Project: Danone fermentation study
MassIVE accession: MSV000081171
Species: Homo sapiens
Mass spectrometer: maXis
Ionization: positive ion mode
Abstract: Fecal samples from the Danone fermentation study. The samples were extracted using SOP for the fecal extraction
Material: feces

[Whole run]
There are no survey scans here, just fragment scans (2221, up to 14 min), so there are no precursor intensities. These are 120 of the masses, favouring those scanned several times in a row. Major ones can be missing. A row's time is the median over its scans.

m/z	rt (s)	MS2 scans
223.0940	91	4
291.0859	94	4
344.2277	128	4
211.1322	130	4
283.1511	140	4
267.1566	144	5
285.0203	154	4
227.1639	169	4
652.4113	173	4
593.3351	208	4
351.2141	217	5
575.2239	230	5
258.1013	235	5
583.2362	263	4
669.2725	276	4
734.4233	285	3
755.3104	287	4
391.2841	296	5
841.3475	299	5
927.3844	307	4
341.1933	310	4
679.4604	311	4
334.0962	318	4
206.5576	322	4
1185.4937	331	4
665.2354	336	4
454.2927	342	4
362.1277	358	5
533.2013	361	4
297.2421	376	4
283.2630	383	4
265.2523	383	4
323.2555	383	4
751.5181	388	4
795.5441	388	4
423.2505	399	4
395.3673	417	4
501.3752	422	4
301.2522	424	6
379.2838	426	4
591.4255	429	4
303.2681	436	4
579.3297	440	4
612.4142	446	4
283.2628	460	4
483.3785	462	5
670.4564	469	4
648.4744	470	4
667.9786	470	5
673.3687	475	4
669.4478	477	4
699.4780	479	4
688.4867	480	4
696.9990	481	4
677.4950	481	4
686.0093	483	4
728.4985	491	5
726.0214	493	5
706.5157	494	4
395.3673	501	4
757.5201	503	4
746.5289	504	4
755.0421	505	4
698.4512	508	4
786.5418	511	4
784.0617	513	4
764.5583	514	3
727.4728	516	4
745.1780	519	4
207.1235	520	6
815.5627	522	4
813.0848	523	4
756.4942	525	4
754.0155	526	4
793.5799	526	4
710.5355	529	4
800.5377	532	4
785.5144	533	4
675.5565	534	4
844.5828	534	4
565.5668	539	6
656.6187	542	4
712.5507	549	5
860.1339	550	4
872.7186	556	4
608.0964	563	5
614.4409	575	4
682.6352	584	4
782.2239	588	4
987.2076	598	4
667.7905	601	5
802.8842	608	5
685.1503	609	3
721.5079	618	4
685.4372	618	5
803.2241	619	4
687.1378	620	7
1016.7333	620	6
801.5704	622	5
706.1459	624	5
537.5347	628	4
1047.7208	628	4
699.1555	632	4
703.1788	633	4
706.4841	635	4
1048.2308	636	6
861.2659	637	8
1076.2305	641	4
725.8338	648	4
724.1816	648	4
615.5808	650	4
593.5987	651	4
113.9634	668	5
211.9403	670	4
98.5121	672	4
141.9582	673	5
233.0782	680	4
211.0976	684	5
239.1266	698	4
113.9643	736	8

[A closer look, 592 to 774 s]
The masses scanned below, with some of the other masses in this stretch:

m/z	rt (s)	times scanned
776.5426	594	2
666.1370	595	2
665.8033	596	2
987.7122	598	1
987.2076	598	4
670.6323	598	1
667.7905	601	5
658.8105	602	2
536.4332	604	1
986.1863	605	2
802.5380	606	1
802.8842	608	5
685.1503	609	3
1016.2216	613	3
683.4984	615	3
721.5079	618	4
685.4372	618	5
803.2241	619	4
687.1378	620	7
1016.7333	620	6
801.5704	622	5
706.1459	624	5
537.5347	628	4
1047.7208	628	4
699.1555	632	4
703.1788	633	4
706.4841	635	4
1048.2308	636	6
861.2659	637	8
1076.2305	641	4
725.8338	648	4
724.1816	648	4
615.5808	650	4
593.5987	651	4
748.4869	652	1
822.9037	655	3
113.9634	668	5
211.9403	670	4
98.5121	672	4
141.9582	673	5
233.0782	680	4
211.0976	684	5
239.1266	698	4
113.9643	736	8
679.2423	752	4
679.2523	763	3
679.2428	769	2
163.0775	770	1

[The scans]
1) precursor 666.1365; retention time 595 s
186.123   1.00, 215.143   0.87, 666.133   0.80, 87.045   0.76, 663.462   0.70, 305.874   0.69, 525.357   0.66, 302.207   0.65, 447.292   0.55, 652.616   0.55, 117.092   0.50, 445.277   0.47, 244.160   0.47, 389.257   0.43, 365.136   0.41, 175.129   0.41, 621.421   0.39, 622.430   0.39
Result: Likely inorganic or metal-containing ion. A better scan would help confirm this. (p = 0.68)

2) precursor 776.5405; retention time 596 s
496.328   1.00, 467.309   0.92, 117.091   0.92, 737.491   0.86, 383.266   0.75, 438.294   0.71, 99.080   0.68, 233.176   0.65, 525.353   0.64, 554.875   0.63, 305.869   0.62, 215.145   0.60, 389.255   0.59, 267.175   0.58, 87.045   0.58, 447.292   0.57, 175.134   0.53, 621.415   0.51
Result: Fragments with one fitting formula: 117.091 C6H13O2+, 99.080 C6H11O+.

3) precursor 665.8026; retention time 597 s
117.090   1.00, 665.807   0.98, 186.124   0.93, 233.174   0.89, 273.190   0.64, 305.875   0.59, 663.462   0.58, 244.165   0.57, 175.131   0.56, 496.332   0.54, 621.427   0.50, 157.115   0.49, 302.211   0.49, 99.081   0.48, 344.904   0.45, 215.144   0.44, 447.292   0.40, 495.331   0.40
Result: Likely inorganic or metal-containing ion. A better scan would help confirm this. (p = 0.78)

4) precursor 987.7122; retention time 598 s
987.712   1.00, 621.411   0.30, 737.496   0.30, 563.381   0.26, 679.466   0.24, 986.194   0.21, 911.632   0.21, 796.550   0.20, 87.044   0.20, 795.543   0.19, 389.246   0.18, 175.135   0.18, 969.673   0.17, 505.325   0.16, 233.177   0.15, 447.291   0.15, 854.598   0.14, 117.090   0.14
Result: Fragments with one fitting formula: 87.044 C4H7O2+.

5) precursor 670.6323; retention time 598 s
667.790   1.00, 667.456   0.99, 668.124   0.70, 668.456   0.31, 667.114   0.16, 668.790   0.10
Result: Tentative composition C41H84NO5+. Much of the strong signal is not assigned to this ion.

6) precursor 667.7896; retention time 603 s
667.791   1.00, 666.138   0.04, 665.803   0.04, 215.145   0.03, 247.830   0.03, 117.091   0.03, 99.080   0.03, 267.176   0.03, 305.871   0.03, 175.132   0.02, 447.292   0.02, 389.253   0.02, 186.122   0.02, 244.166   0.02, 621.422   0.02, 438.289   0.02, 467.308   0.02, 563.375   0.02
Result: Likely inorganic or metal-containing ion. A better scan would help confirm this. (p = 0.78)

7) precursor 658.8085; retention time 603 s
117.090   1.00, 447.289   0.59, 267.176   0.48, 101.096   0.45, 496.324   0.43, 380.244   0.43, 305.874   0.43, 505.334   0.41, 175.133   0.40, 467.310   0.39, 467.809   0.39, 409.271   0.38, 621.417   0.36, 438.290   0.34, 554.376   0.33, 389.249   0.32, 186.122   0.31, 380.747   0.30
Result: Fragments with one fitting formula: 101.096 C6H13O+.

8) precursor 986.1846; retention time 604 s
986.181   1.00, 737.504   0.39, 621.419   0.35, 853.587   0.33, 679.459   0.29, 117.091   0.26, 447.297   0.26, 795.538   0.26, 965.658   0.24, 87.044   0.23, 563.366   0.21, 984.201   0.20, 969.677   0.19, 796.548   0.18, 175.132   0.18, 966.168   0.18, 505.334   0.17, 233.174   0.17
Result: Fragments with one fitting formula: 117.091 C6H13O2+, 87.044 C4H7O2+.

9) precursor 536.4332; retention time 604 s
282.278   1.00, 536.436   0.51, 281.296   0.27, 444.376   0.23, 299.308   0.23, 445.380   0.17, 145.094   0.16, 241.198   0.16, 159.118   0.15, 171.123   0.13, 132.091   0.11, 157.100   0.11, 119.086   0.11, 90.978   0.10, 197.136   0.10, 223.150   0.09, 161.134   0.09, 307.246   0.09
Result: Fragments with one fitting formula: 171.123 C7H15N4O+.

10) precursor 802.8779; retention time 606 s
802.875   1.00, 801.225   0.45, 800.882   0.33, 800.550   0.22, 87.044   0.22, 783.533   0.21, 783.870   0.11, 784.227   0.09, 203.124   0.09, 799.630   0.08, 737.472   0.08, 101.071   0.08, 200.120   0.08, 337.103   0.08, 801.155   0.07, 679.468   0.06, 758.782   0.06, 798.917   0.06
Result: Fragments with one fitting formula: 101.071 C4H9N2O+, 87.044 C4H7O2+.

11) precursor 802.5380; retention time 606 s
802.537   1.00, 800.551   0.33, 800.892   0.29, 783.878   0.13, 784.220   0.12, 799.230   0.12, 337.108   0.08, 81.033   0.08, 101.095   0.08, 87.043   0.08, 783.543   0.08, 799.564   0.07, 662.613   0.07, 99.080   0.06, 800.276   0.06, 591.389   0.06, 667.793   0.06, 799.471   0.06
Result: Fragments with one fitting formula: 87.043 C4H7O2+.

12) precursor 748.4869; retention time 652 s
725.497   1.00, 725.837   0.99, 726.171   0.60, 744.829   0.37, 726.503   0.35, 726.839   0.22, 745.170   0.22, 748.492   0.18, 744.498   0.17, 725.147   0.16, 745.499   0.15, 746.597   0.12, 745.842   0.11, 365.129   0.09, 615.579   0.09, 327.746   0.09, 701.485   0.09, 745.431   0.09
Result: Unknown.

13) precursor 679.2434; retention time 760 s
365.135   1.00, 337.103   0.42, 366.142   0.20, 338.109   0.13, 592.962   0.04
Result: Tentative composition C35H35N8O5S+. A better scan would help confirm this. (p = 0.73).
Ranked candidates for C35H34N8O5S [M+H]+: [C-]#[N+]C(=Cc1cc2c(s1)-c1ccc(N(C)CCOC(=O)NCc3ccc(COc4nc(N)nc5nc[nH]c45)cc3)cc1C2(C)C)C(=O)OC 19%; COC(=O)C(C#N)=Cc1cc2c(s1)-c1ccc(N(C)CCOC(=O)NCc3ccc(COc4nc(N)nc5nc[nH]c45)cc3)cc1C2(C)C 7%; not listed 74%

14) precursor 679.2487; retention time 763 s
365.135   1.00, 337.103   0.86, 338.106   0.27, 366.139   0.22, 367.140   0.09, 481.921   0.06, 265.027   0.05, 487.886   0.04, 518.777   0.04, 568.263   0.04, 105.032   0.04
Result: Tentative formulas, best first: C35H39N2O12+ 0.11.

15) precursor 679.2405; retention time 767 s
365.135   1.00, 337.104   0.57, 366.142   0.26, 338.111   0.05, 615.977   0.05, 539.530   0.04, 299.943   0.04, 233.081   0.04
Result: Tentative composition C35H35N8O5S+. A better scan would help confirm this. (p = 0.68).
Ranked candidates for C35H34N8O5S [M+H]+: [C-]#[N+]C(=Cc1cc2c(s1)-c1ccc(N(C)CCOC(=O)NCc3ccc(COc4nc(N)nc5nc[nH]c45)cc3)cc1C2(C)C)C(=O)OC 13%; COC(=O)C(C#N)=Cc1cc2c(s1)-c1ccc(N(C)CCOC(=O)NCc3ccc(COc4nc(N)nc5nc[nH]c45)cc3)cc1C2(C)C 5%; not listed 82%

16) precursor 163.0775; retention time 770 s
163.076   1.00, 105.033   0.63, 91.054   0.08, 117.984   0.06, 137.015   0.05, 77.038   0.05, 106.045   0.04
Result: Fragments: 105.033 C7H5O+, 91.054 C7H7+. C10H11O2+; most likely C10H10O2 as [M+H]+. No structure assigned. (p = 0.82).
Ranked candidates for C10H10O2 [M+H]+: Benzoylacetone, CC(=O)CC(=O)c1ccccc1 7%; Allyl benzoate, C=CCOC(=O)c1ccccc1 5%; 3-methyl-2,4-benzodioxepine, CC1OC=c2ccccc2=CO1 4%; 6-(furan-2-yl)hex-5-yn-2-one, CC(=O)CCC#Cc1ccco1 4%; 1-(7-methoxycyclohepta-1,3,4,6-tetraen-1-yl)ethanone, COC1=CC=C=CC=C1C(C)=O 3%; not listed 77%

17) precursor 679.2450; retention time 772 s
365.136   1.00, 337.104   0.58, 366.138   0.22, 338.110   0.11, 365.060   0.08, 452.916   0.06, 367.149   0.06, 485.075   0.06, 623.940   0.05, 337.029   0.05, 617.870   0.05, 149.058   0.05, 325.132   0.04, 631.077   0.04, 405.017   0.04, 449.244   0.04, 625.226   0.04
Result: Tentative composition C35H35N8O5S+. A better scan would help confirm this. (p = 0.73).
Ranked candidates for C35H34N8O5S [M+H]+: [C-]#[N+]C(=Cc1cc2c(s1)-c1ccc(N(C)CCOC(=O)NCc3ccc(COc4nc(N)nc5nc[nH]c45)cc3)cc1C2(C)C)C(=O)OC 19%; COC(=O)C(C#N)=Cc1cc2c(s1)-c1ccc(N(C)CCOC(=O)NCc3ccc(COc4nc(N)nc5nc[nH]c45)cc3)cc1C2(C)C 7%; not listed 74%

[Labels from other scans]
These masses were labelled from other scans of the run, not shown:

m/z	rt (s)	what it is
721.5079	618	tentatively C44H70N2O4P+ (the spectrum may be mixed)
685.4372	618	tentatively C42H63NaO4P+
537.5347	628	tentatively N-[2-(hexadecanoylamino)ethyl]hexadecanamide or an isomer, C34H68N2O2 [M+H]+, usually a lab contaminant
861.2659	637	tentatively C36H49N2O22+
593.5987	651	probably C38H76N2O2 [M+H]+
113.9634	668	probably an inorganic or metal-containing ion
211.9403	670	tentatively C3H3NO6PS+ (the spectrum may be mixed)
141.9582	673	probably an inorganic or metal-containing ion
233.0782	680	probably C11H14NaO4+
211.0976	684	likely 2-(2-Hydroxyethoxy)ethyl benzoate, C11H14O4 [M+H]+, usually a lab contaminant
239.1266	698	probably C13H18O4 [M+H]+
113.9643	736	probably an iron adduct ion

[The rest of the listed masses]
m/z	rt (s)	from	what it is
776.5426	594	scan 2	unknown
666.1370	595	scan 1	probably an inorganic or metal-containing ion
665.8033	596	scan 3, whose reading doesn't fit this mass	unknown
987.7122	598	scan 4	unknown
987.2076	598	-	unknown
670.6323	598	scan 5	tentatively C41H84NO5+ (the spectrum may be mixed)
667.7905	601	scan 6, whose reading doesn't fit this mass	unknown
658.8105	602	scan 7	unknown
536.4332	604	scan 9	unknown
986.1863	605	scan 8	unknown
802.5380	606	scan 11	unknown
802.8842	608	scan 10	unknown
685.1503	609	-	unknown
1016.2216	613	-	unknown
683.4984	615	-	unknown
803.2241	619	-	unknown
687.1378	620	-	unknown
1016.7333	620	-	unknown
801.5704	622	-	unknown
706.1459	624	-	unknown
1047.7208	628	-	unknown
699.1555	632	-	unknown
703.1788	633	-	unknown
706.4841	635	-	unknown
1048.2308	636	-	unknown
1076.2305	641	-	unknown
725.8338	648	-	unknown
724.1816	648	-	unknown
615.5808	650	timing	probably [M+Na]+ of the molecule that gives 593.5987 (C38H76N2O2)
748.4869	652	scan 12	unknown
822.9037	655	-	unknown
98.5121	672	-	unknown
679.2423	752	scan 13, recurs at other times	tentatively C35H35N8O5S+ (perhaps background, or a peak's tail)
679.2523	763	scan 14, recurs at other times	unknown (perhaps background, or a peak's tail)
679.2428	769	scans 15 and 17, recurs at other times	tentatively C35H35N8O5S+ (perhaps background, or a peak's tail)
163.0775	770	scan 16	probably C10H10O2 [M+H]+

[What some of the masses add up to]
- At 651 s, 2 masses probably come from one molecule, C38H76N2O2: 593.5987 [M+H]+ and 615.5808 [M+Na]+.